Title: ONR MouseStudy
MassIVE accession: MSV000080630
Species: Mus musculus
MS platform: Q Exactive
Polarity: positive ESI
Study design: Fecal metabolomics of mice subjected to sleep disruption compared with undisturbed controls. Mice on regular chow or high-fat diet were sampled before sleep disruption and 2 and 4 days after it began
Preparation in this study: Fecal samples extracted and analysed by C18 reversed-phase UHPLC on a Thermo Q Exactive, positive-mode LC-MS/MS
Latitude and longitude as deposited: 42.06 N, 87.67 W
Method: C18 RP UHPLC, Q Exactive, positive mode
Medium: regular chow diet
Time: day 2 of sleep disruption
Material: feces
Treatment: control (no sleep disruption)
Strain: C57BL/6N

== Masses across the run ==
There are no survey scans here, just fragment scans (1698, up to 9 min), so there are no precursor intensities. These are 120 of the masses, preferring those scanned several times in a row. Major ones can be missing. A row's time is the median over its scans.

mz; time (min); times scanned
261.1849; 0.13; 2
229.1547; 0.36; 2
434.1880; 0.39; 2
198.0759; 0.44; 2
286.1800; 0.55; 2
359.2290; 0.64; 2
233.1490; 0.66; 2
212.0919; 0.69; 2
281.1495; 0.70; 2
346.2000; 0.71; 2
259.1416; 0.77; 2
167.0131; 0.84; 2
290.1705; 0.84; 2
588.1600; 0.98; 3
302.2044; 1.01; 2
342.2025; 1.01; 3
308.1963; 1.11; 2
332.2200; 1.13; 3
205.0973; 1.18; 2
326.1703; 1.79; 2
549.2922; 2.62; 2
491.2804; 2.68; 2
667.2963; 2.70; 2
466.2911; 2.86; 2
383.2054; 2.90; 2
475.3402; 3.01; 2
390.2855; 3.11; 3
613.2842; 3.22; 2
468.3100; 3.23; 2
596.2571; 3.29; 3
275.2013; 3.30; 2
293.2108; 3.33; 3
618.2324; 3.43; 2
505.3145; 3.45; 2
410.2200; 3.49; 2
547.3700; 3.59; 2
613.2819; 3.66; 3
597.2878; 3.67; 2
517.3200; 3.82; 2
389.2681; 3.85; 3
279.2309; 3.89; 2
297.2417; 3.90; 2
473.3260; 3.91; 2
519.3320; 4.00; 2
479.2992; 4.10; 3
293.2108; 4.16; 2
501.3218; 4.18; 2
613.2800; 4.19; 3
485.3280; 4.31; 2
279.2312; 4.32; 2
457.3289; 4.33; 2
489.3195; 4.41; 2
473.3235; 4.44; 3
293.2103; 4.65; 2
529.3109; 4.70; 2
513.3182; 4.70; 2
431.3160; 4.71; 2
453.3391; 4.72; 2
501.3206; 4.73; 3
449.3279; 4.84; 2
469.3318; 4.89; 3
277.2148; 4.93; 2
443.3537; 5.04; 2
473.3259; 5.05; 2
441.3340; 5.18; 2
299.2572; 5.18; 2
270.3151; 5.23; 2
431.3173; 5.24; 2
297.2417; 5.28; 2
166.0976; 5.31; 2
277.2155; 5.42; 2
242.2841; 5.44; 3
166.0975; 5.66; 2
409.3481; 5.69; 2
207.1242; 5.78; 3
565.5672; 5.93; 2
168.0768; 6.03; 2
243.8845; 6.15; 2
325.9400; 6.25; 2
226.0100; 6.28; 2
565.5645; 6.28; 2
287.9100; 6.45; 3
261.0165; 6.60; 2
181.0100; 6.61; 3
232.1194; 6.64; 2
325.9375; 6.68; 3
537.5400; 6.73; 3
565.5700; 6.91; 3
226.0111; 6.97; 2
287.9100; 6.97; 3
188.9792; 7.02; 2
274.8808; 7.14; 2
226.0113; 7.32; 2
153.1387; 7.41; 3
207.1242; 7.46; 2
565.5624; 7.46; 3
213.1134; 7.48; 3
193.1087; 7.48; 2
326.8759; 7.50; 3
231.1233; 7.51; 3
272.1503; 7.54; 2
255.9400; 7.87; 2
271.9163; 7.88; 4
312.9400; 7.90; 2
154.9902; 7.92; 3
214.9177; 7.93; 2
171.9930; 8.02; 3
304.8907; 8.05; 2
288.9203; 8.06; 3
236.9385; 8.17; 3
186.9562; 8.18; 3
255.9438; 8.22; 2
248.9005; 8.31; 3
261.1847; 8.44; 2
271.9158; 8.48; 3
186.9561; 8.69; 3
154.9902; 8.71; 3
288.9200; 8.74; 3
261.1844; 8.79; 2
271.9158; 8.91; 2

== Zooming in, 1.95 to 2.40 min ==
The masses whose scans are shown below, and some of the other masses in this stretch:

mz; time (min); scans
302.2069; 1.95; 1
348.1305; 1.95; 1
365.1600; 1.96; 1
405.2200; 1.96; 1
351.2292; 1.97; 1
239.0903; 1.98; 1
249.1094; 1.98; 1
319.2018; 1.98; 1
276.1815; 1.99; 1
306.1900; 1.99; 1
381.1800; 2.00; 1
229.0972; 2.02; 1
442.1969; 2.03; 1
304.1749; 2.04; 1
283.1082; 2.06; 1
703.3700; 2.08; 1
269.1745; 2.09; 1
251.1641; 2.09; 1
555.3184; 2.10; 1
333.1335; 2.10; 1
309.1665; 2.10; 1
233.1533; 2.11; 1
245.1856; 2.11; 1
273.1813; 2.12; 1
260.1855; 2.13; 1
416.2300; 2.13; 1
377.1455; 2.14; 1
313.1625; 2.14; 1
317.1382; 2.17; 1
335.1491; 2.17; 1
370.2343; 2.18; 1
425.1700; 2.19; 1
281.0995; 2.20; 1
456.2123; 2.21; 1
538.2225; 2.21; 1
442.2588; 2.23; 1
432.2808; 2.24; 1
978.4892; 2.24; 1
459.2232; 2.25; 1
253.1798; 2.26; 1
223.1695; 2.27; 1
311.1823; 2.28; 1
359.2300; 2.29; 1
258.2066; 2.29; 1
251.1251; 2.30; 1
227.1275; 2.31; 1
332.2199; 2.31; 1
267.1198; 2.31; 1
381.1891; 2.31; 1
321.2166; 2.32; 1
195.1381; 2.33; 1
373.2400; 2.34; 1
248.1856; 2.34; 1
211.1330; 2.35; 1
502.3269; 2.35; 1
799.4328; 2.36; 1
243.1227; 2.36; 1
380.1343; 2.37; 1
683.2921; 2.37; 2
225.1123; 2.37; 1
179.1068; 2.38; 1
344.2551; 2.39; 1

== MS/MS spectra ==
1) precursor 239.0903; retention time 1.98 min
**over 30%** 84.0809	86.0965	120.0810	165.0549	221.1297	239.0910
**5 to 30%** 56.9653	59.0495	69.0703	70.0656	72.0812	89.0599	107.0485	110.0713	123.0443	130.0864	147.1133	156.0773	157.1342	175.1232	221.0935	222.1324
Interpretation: Precursor loses C5H8O4 to 107.0485. By mass alone: 120.0810 C8H10N+, 89.0599 C4H9O2+, 86.0965 C5H12N+, 84.0809 C5H10N+, 72.0812 C4H10N+, 70.0656 C4H8N+, 69.0703 C5H9+, 59.0495 C3H7O+. Often a marker: 120.0810 (phenylalanine immonium), 86.0965 (leucine or isoleucine immonium), 84.0809 (lysine or pipecolate immonium); isomers are possible.

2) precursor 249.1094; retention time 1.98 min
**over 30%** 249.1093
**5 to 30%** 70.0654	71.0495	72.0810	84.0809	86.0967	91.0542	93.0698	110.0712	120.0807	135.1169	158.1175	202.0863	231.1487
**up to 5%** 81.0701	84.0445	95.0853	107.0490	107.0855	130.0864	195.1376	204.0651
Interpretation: By mass alone: 135.1169 C10H15+, 120.0807 C8H10N+, 107.0855 C8H11+, 95.0853 C7H11+, 93.0698 C7H9+, 91.0542 C7H7+, 86.0967 C5H12N+, 84.0809 C5H10N+, 84.0445 C4H6NO+, 81.0701 C6H9+, 72.0810 C4H10N+, 70.0654 C4H8N+. Often a marker: 120.0807 (phenylalanine immonium), 91.0542 (benzyl or tropylium), 86.0967 (leucine or isoleucine immonium); isomers are possible.

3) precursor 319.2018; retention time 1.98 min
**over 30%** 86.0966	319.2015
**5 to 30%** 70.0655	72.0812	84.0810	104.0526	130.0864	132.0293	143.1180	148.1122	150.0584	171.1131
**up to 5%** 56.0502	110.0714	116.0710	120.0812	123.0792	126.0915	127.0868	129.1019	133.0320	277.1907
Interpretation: Candidate ion formulas, none certain: C18H27N2O3+, score 0.85. If right, neutral C18H26N2O3, [M+H]+. Under C18H27N2O3+: assigned product ions: 277.1907 C16H25N2O2+, 171.1131 C8H15N2O2+, 148.1122 C10H14N+, 143.1180 C7H15N2O+, 130.0864 C6H12NO2+, 129.1019 C6H13N2O+, 127.0868 C6H11N2O+, 126.0915 C7H12NO+, 123.0792 C8H11O+, 120.0812 C8H10N+, 116.0710 C5H10NO2+, 86.0966 C5H12N+, 84.0810 C5H10N+, 72.0812 C4H10N+, 70.0655 C4H8N+, 56.0502 C3H6N+. Precursor loses C2H2O to 277.1907.

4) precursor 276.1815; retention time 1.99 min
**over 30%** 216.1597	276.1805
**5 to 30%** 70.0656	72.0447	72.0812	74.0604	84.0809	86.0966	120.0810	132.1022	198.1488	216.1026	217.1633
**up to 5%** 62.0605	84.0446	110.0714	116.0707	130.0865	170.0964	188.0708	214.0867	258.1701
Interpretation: Ion C13H26NO5+, likely [M+H]+ of C13H25NO5; structure open. Confidence 0.84.
Assigned peaks: 276.1805: precursor; 216.1597: C11H22NO3+ (loss of C2H4O2); 198.1488: C11H20NO2+ (loss of C2H6O3); 132.1022: C6H14NO2+ (loss of C7H12O3); 120.0810: C8H10N+; 86.0966: C5H12N+ (loss of C8H14O5); 84.0809: C5H10N+ (loss of C8H16O5); 74.0604: C3H8NO+; 72.0812: C4H10N+; 72.0447: C3H6NO+; 70.0656: C4H8N+

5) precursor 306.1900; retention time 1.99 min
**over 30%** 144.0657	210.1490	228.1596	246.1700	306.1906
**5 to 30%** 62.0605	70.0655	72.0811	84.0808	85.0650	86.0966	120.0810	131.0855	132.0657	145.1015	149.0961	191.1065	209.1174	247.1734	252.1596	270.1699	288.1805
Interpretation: Ion C14H28NO6+, likely [M+H]+ of C14H27NO6; structure open. Confidence 0.84.
Assigned peaks: 306.1906: precursor; 288.1805: C14H26NO5+ (loss of H2O); 270.1699: C14H24NO4+ (loss of 2 H2O); 252.1596: C14H22NO3+ (loss of 3 H2O); 246.1700: C12H24NO4+ (loss of C2H4O2); 228.1596: C12H22NO3+ (loss of C2H6O3); 210.1490: C12H20NO2+; 209.1174: C12H17O3+; 191.1065: C12H15O2+; 149.0961: C10H13O+; 145.1015: C11H13+; 144.0657: C6H10NO3+ (loss of C8H18O3); 132.0657: C5H10NO3+ (loss of C9H18O3); 131.0855: C10H11+; 120.0810: C8H10N+; 86.0966: C5H12N+; 85.0650: C5H9O+; 84.0808: C5H10N+; 72.0811: C4H10N+; 70.0655: C4H8N+; 62.0605: C2H8NO+

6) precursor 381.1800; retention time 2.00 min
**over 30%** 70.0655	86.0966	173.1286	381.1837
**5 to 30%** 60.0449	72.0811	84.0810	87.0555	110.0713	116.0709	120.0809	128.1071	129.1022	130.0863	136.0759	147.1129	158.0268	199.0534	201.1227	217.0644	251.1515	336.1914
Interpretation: Candidate ion formulas, none certain: C22H25N2O4+, score 0.60. If right, neutral C22H24N2O4, [M+H]+. Under C22H25N2O4+: assigned ions: 217.0644 C16H9O+, 201.1227 C9H17N2O3+, 173.1286 C8H17N2O2+, 147.1129 C6H15N2O2+, 136.0759 C8H10NO+, 130.0863 C6H12NO2+, 129.1022 C6H13N2O+, 128.1071 C7H14NO+, 120.0809 C8H10N+, 116.0709 C5H10NO2+, 87.0555 C3H7N2O+, 86.0966 C5H12N+, 84.0810 C5H10N+, 72.0811 C4H10N+, 70.0655 C4H8N+, 60.0449 C2H6NO+.

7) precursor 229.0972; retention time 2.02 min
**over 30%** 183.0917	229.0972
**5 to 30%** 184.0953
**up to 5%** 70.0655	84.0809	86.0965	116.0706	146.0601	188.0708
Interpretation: Ion formula probably C13H13N2O2+. Confidence 0.76.
Assigned peaks: 229.0972: precursor; 188.0708: C11H10NO2+ (loss of C2H3N); 183.0917: C12H11N2+ (loss of CH2O2)
Possible structures for C13H12N2O2 [M+H]+ (probability): CC1=NC(C(=O)O)Cc2c1[nH]c1ccccc21, p=0.32; other, p=0.68

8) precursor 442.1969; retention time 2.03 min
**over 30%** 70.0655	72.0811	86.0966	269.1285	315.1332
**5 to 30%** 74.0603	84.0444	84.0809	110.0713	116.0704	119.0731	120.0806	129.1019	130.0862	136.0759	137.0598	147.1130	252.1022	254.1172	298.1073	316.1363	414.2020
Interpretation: Ion C23H28N3O6+, likely [M+H]+ of C23H27N3O6; structure open. Confidence 0.97.
Assigned peaks: 414.2020: C22H28N3O5+ (loss of CO); 315.1332: C17H19N2O4+ (loss of C6H9NO2); 298.1073: C17H16NO4+ (loss of C6H12N2O2); 269.1285: C16H17N2O2+ (loss of C7H11NO4); 254.1172: C16H16NO2+ (loss of C7H12N2O4); 252.1022: C16H14NO2+ (loss of C7H14N2O4); 147.1130: C6H15N2O2+; 137.0598: C8H9O2+; 136.0759: C8H10NO+; 130.0862: C6H12NO2+; 129.1019: C6H13N2O+; 120.0806: C8H10N+; 116.0704: C5H10NO2+; 110.0713: C5H8N3+; 86.0966: C5H12N+; 84.0809: C5H10N+; 84.0444: C4H6NO+; 74.0603: C3H8NO+; 72.0811: C4H10N+; 70.0655: C4H8N+
Possible structures for C23H27N3O6 [M+H]+ (probability): CC(C)C1NC(=O)C(N)Cc2ccc(O)c(c2)Oc2ccc(cc2)CC(C(=O)O)NC1=O (in silico), p=0.17; CCCC1NC(=O)C(N)Cc2ccc(O)c(c2)Oc2ccc(cc2)CC(C(=O)O)NC1=O (in silico), p=0.03; other, p=0.80

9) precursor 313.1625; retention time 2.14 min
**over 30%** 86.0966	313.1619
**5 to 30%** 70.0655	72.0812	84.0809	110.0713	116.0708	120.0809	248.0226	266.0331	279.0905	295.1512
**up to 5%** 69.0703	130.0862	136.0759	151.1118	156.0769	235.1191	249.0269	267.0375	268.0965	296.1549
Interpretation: Precursor loses H2O to 295.1512, C6H10O5 to 151.1118. By mass alone: 120.0809 C8H10N+, 116.0708 C5H10NO2+, 86.0966 C5H12N+, 84.0809 C5H10N+, 72.0812 C4H10N+, 70.0655 C4H8N+, 69.0703 C5H9+. Often a marker: 86.0966 (leucine or isoleucine immonium), 84.0809 (lysine or pipecolate immonium), 70.0655 (proline immonium); isomers are possible.

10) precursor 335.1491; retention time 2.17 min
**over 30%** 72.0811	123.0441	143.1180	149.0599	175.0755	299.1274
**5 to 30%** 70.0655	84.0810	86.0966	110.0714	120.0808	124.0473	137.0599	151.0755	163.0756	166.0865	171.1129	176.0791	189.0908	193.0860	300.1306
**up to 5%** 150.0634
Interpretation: Precursor loses 2 H2O to 299.1274. By mass alone: 120.0808 C8H10N+, 86.0966 C5H12N+, 84.0810 C5H10N+, 72.0811 C4H10N+, 70.0655 C4H8N+. Often a marker: 86.0966 (leucine or isoleucine immonium); isomers are possible.

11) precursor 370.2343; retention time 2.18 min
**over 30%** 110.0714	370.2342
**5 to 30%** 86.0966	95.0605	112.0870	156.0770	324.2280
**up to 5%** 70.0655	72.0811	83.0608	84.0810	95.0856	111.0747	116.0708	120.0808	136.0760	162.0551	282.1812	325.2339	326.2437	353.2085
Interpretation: Ion formula probably C18H32N3O5+. Confidence 0.84. Class: Carboxylic acids and derivatives.
Assigned peaks: 370.2342: precursor; 326.2437: C17H32N3O3+ (loss of CO2); 324.2280: C17H30N3O3+ (loss of CH2O2); 156.0770: C6H10N3O2+; 120.0808: C8H10N+; 112.0870: C5H10N3+; 110.0714: C5H8N3+; 95.0605: C5H7N2+; 86.0966: C5H12N+; 84.0810: C5H10N+; 72.0811: C4H10N+; 70.0655: C4H8N+

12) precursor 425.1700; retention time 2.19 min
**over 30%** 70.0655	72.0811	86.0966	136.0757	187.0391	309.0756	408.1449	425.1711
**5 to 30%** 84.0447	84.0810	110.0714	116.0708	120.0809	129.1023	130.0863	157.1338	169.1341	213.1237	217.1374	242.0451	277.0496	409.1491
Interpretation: Candidate ion formulas, none certain: C23H25N2O6+, score 0.64; C15H29N4O8S+, score 0.29. Under C23H25N2O6+: assigned ions: 408.1449 C23H22NO6+, 309.0756 C18H13O5+, 277.0496 C17H9O4+, 242.0451 C13H8NO4+, 213.1237 C10H17N2O3+, 187.0391 C11H7O3+, 169.1341 C9H17N2O+, 157.1338 C8H17N2O+, 136.0757 C8H10NO+, 130.0863 C6H12NO2+, 129.1023 C6H13N2O+, 120.0809 C8H10N+, 116.0708 C5H10NO2+, 86.0966 C5H12N+, 84.0810 C5H10N+, 84.0447 C4H6NO+, 72.0811 C4H10N+, 70.0655 C4H8N+. Precursor loses NH3 to 408.1449.

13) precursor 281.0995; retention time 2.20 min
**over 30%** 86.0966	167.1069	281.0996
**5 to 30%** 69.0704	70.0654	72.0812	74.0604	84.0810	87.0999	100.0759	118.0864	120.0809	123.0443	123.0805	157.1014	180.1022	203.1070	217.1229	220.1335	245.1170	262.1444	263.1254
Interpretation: Ion formula probably C10H21N2O3S2+. This spectrum alone may not be enough to confirm it. Confidence 0.56.
Assigned peaks: 281.0996: precursor; 180.1022: C10H14NO2+; 167.1069: C10H15O2+; 123.0805: C8H11O+; 123.0443: C7H7O2+; 120.0809: C8H10N+; 118.0864: C5H12NO2+ (loss of C5H9NOS2); 100.0759: C5H10NO+ (loss of C5H11NO2S2); 86.0966: C5H12N+ (loss of C5H9NO3S2); 84.0810: C5H10N+ (loss of C5H11NO3S2); 74.0604: C3H8NO+; 72.0812: C4H10N+; 70.0654: C4H8N+; 69.0704: C5H9+
Possible structures for C10H20N2O3S2 [M+H]+ (probability): H-met-met-oh, CSCCC(N)C(=O)NC(CCSC)C(=O)O, p=0.41; other, p=0.59

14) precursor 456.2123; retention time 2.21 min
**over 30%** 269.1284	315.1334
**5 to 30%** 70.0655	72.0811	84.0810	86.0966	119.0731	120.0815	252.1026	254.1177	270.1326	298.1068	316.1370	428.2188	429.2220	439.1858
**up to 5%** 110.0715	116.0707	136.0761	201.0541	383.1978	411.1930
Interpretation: [M+H]+ of C24H29N3O6; a weak lead is Renieramide, CC(C)CC1NC(=O)C(N)Cc2ccc(O)c(c2)Oc2ccc(cc2)CC(C(=O)O)NC1=O or something close to it. Confidence 0.52. Class: Carboxylic acids and derivatives.
Assigned peaks: 439.1858: C24H27N2O6+ (loss of NH3); 428.2188: C23H30N3O5+ (loss of CO); 383.1978: C22H27N2O4+ (loss of C2H3NO2); 315.1334: C17H19N2O4+ (loss of C7H11NO2); 298.1068: C17H16NO4+ (loss of C7H14N2O2); 269.1284: C16H17N2O2+ (loss of C8H13NO4); 254.1177: C16H16NO2+; 252.1026: C16H14NO2+; 120.0815: C8H10N+; 116.0707: C5H10NO2+; 86.0966: C5H12N+; 84.0810: C5H10N+; 72.0811: C4H10N+; 70.0655: C4H8N+
Possible structures for C24H29N3O6 [M+H]+ (probability): Renieramide, CC(C)CC1NC(=O)C(N)Cc2ccc(O)c(c2)Oc2ccc(cc2)CC(C(=O)O)NC1=O, p=0.41; CCC(C)C1NC(=O)C(N)Cc2ccc(O)c(c2)Oc2ccc(cc2)CC(C(=O)O)NC1=O (in silico), p=0.03; other, p=0.56

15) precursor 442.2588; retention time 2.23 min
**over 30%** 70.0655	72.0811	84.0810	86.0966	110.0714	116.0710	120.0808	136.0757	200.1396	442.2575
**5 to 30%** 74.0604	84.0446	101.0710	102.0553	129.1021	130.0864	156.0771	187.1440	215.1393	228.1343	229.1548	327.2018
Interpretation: By mass alone: 120.0808 C8H10N+, 116.0710 C5H10NO2+, 102.0553 C4H8NO2+, 101.0710 C4H9N2O+, 86.0966 C5H12N+, 84.0810 C5H10N+, 84.0446 C4H6NO+, 74.0604 C3H8NO+, 72.0811 C4H10N+, 70.0655 C4H8N+. Often a marker: 120.0808 (phenylalanine immonium), 86.0966 (leucine or isoleucine immonium), 84.0810 (lysine or pipecolate immonium); isomers are possible.

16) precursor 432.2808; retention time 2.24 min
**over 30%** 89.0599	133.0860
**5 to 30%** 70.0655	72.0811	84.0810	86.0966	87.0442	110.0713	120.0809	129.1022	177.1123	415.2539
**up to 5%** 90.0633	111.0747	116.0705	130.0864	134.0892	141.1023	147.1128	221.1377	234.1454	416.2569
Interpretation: [M+NH4]+ of C18H38O10, probably Nonaethylene glycol, OCCOCCOCCOCCOCCOCCOCCOCCOCCO. Confidence 0.83. Class: Organooxygen compounds.
Assigned peaks: 415.2539: C18H39O10+ (loss of NH3); 177.1123: C8H17O4+ (*CCOCCOCCOCCO); 133.0860: C6H13O3+ (*CCOCCOCCO); 89.0599: C4H9O2+ (*CCOCCO); 87.0442: C4H7O2+
Possible structures for C18H38O10 [M+NH4]+ (probability): Nonaethylene glycol, OCCOCCOCCOCCOCCOCCOCCOCCOCCO, p=0.83; other, p=0.17

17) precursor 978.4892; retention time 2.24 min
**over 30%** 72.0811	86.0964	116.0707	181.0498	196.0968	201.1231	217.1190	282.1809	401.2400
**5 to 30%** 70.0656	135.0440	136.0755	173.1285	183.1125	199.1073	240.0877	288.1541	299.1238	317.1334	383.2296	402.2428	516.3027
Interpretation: By mass alone: 116.0707 C5H10NO2+, 86.0964 C5H12N+, 72.0811 C4H10N+, 70.0656 C4H8N+. Often a marker: 86.0964 (leucine or isoleucine immonium); isomers are possible.

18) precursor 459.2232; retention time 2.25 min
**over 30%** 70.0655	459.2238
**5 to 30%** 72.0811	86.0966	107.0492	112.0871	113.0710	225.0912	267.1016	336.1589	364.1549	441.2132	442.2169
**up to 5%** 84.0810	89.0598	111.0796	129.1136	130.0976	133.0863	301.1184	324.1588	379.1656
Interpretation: Candidate ion formulas, none certain: C23H31N4O6+, score 0.58. If right, neutral C23H30N4O6, [M+H]+. Under C23H31N4O6+: peaks explained: 441.2132 C23H29N4O5+, 379.1656 C22H23N2O4+, 364.1549 C22H22NO4+, 336.1589 C21H22NO3+, 324.1588 C20H22NO3+, 301.1184 C16H17N2O4+, 267.1016 C17H15O3+, 225.0912 C15H13O2+, 130.0976 C5H12N3O+, 129.1136 C5H13N4+, 113.0710 C5H9N2O+, 112.0871 C5H10N3+, 107.0492 C7H7O+, 86.0966 C5H12N+, 84.0810 C5H10N+, 72.0811 C4H10N+, 70.0655 C4H8N+. Precursor loses H2O to 441.2132.

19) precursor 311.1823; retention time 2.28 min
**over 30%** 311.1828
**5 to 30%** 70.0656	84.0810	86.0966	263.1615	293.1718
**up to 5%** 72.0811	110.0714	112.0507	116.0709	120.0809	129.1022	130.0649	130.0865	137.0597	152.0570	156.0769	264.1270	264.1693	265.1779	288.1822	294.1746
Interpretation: Precursor loses H2O to 293.1718, CH2O2 to 265.1779. By mass alone: 130.0649 C9H8N+, 120.0809 C8H10N+, 116.0709 C5H10NO2+, 86.0966 C5H12N+, 84.0810 C5H10N+, 72.0811 C4H10N+, 70.0656 C4H8N+. Often a marker: 120.0809 (phenylalanine immonium), 86.0966 (leucine or isoleucine immonium), 84.0810 (lysine or pipecolate immonium); isomers are possible.

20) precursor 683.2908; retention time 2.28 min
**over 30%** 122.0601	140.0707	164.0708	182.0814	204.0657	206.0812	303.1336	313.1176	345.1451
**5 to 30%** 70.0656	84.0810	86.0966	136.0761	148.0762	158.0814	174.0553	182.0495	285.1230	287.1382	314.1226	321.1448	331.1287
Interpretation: By mass alone: 86.0966 C5H12N+, 84.0810 C5H10N+, 70.0656 C4H8N+. Often a marker: 86.0966 (leucine or isoleucine immonium), 70.0656 (proline immonium); isomers are possible.

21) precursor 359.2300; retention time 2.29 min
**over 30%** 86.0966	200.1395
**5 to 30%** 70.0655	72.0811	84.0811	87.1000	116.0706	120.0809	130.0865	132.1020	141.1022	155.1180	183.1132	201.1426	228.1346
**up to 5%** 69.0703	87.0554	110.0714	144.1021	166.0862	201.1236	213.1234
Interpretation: [M+H]+ of C16H30N4O5; a weak lead is Asn-Leu-Ile, CCC(C)C(NC(=O)C(CC(C)C)NC(=O)C(N)CC(N)=O)C(=O)O or something close to it. Confidence 0.52. Class: Polypeptides.
Assigned peaks: 228.1346: C10H18N3O3+ (loss of C6H13NO2); 213.1234: C10H17N2O3+ (loss of C6H14N2O2); 201.1236: C9H17N2O3+ (loss of C7H14N2O2); 200.1395: C9H18N3O2+ (loss of C7H13NO3); 183.1132: C9H15N2O2+ (loss of C7H16N2O3); 155.1180: C8H15N2O+; 144.1021: C7H14NO2+; 141.1022: C7H13N2O+; 132.1020: C6H14NO2+; 130.0865: C6H12NO2+; 120.0809: C8H10N+; 116.0706: C5H10NO2+; 110.0714: C5H8N3+; 87.0554: C3H7N2O+; 86.0966: C5H12N+; 84.0811: C5H10N+; 72.0811: C4H10N+; 70.0655: C4H8N+; 69.0703: C5H9+

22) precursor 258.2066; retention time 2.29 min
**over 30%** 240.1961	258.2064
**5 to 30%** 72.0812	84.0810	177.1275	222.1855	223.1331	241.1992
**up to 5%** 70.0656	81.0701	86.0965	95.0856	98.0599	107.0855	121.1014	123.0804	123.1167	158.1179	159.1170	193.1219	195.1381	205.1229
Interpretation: Ion formula probably C14H28NO3+. Confidence 0.80.
Assigned peaks: 258.2064: precursor; 240.1961: C14H26NO2+ (loss of H2O); 222.1855: C14H24NO+ (loss of 2 H2O); 195.1381: C12H19O2+; 177.1275: C12H17O+; 159.1170: C12H15+; 158.1179: C8H16NO2+ (loss of C6H12O); 123.1167: C9H15+ (loss of C5H13NO3); 123.0804: C8H11O+; 107.0855: C8H11+; 98.0599: C5H8NO+ (loss of C9H20O2); 95.0856: C7H11+ (loss of C7H17NO3); 86.0965: C5H12N+ (loss of C9H16O3); 84.0810: C5H10N+ (loss of C9H18O3); 81.0701: C6H9+ (loss of C8H19NO3); 72.0812: C4H10N+ (loss of C10H18O3); 70.0656: C4H8N+ (loss of C10H20O3)

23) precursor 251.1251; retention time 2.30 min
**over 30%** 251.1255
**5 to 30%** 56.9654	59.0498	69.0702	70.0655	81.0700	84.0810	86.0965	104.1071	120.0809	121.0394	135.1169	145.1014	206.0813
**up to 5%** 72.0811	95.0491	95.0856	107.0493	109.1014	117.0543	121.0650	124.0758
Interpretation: By mass alone: 135.1169 C10H15+, 120.0809 C8H10N+, 117.0543 C5H9O3+, 109.1014 C8H13+, 104.1071 C5H14NO+, 95.0856 C7H11+, 86.0965 C5H12N+, 84.0810 C5H10N+, 81.0700 C6H9+, 72.0811 C4H10N+, 70.0655 C4H8N+, 69.0702 C5H9+, 59.0498 C3H7O+. Often a marker: 120.0809 (phenylalanine immonium), 104.1071 (choline), 86.0965 (leucine or isoleucine immonium); isomers are possible.

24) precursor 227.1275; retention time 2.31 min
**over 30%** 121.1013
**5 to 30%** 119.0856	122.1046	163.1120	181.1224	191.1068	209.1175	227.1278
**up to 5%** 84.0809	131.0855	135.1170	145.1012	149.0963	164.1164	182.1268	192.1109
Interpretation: Ion C12H19O4+, likely [M+H]+ of C12H18O4; structure open. Confidence 0.71.
Assigned peaks: 227.1278: precursor; 209.1175: C12H17O3+ (loss of H2O); 191.1068: C12H15O2+ (loss of 2 H2O); 181.1224: C11H17O2+ (loss of CH2O2); 163.1120: C11H15O+ (loss of CH2O2 + H2O); 149.0963: C10H13O+ (loss of C2H6O3); 145.1012: C11H13+; 135.1170: C10H15+ (loss of C2H4O4); 119.0856: C9H11+ (loss of C3H8O4)
Possible structures for C12H18O4 [M+H]+ (probability): 12-hydroxyjasmonic acid, O=C(O)CC1CCC(=O)C1CC=CCCO, p=0.14; 5-[4-(5-oxooxolan-2-yl)butyl]oxolan-2-one, O=C1CCC(CCCCC2CCC(=O)O2)O1, p=0.14; other, p=0.72

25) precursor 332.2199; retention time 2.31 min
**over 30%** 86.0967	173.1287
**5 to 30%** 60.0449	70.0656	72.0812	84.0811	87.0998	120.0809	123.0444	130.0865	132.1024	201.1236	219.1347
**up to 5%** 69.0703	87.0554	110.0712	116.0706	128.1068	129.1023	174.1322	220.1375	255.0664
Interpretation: Ion C15H30N3O5+, likely [M+H]+ of C15H29N3O5; structure open. Confidence 0.96.
Assigned peaks: 219.1347: C9H19N2O4+ (loss of C6H11NO); 201.1236: C9H17N2O3+ (loss of C6H13NO2); 173.1287: C8H17N2O2+ (loss of C7H13NO3); 132.1024: C6H14NO2+; 130.0865: C6H12NO2+; 128.1068: C7H14NO+; 123.0444: C7H7O2+; 120.0809: C8H10N+; 116.0706: C5H10NO2+; 87.0554: C3H7N2O+; 86.0967: C5H12N+; 84.0811: C5H10N+; 72.0812: C4H10N+; 70.0656: C4H8N+; 60.0449: C2H6NO+
Possible structures for C15H29N3O5 [M+H]+ (probability): Ile-Ser-Ile, CCC(C)C(N)C(=O)NC(CO)C(=O)NC(C(=O)O)C(C)CC, p=0.11; Leu-Ser-Leu, CC(C)CC(N)C(=O)NC(CO)C(=O)NC(CC(C)C)C(=O)O, p=0.06; Ile-Ser-Leu, CCC(C)C(N)C(=O)NC(CO)C(=O)NC(CC(C)C)C(=O)O, p=0.04; Leu-Ser-Ile, CCC(C)C(NC(=O)C(CO)NC(=O)C(N)CC(C)C)C(=O)O, p=0.04; other, p=0.75

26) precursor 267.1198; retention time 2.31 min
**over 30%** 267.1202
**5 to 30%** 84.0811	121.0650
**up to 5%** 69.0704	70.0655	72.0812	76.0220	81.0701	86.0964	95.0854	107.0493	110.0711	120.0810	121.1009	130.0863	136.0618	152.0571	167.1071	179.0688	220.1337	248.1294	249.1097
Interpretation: Precursor loses H2O to 249.1097. By mass alone: 120.0810 C8H10N+, 95.0854 C7H11+, 86.0964 C5H12N+, 84.0811 C5H10N+, 81.0701 C6H9+, 72.0812 C4H10N+, 70.0655 C4H8N+, 69.0704 C5H9+. Often a marker: 120.0810 (phenylalanine immonium), 86.0964 (leucine or isoleucine immonium), 84.0811 (lysine or pipecolate immonium); isomers are possible.

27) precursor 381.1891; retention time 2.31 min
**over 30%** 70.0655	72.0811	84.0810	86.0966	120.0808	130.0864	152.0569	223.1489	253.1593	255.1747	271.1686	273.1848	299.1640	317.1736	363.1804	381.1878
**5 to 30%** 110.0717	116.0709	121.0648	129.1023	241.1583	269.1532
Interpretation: Candidate ion formulas, none certain: C21H25N4O3+, score 0.10. Precursor loses H2O to 363.1804, CH2O2 + H2O to 317.1736. By mass alone: 120.0808 C8H10N+, 116.0709 C5H10NO2+, 86.0966 C5H12N+, 84.0810 C5H10N+, 72.0811 C4H10N+, 70.0655 C4H8N+. Often a marker: 120.0808 (phenylalanine immonium), 86.0966 (leucine or isoleucine immonium), 84.0810 (lysine or pipecolate immonium); isomers are possible.

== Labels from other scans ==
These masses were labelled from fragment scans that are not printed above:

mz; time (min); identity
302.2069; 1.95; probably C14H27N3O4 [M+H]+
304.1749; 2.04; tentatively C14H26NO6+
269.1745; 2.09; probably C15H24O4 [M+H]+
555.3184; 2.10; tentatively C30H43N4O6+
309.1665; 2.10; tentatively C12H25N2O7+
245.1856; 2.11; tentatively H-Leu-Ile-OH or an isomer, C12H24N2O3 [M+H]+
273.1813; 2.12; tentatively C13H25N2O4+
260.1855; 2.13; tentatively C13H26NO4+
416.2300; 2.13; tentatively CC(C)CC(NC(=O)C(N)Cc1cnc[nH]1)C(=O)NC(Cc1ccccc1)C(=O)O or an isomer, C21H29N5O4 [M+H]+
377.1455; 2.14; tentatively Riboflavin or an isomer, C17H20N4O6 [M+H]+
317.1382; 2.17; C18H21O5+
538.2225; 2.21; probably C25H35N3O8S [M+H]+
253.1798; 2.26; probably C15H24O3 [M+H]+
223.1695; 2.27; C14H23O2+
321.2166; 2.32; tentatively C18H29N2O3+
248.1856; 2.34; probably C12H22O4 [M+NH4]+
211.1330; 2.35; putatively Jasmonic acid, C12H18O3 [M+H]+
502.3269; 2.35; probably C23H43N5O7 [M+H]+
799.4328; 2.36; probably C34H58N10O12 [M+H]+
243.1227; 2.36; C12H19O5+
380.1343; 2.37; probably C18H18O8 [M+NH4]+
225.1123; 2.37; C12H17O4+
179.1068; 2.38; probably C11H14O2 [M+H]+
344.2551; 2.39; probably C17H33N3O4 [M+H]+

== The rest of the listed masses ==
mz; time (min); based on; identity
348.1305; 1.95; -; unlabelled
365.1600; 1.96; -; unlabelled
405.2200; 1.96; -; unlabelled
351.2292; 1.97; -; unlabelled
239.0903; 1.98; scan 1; unlabelled
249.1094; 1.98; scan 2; unlabelled
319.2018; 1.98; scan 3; unlabelled
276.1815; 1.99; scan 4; probably C13H25NO5 [M+H]+
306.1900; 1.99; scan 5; probably C14H27NO6 [M+H]+
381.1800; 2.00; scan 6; unlabelled
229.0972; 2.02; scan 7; tentatively C13H13N2O2+
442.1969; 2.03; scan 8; probably C23H27N3O6 [M+H]+
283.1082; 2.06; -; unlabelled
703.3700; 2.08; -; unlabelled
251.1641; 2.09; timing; probably [M+H-H2O]+ of the molecule that gives 269.1745 (C15H24O4)
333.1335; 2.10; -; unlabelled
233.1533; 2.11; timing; probably [M+H-2H2O]+ of the molecule that gives 269.1745 (C15H24O4)
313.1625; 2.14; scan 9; unlabelled
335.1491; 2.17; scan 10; unlabelled
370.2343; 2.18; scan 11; tentatively C18H32N3O5+
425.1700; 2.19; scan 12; unlabelled
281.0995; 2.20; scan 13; tentatively C10H21N2O3S2+
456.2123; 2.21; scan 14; tentatively Renieramide or an isomer, C24H29N3O6 [M+H]+
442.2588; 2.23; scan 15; unlabelled
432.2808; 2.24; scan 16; likely Nonaethylene glycol, C18H38O10 [M+NH4]+, usually a lab contaminant
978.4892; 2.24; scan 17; unlabelled
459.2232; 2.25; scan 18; unlabelled
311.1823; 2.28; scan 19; unlabelled
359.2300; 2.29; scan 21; tentatively Asn-Leu-Ile or an isomer, C16H30N4O5 [M+H]+
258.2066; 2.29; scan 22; tentatively C14H28NO3+
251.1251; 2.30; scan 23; unlabelled
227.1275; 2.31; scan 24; probably C12H18O4 [M+H]+
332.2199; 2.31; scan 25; probably C15H29N3O5 [M+H]+
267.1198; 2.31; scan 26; unlabelled
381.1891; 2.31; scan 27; unlabelled
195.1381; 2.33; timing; probably [M+H-2H2O]+ of the molecule that gives 248.1856 (C12H22O4)
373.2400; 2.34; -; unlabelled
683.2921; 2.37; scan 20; unlabelled

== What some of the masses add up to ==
- At 2.09 min, 3 masses probably come from one molecule, C15H24O4: 269.1745 [M+H]+, 251.1641 [M+H-H2O]+ and 233.1533 [M+H-2H2O]+.
- At 2.34 min, 2 masses probably come from one molecule, C12H22O4: 248.1856 [M+NH4]+ and 195.1381 [M+H-2H2O]+.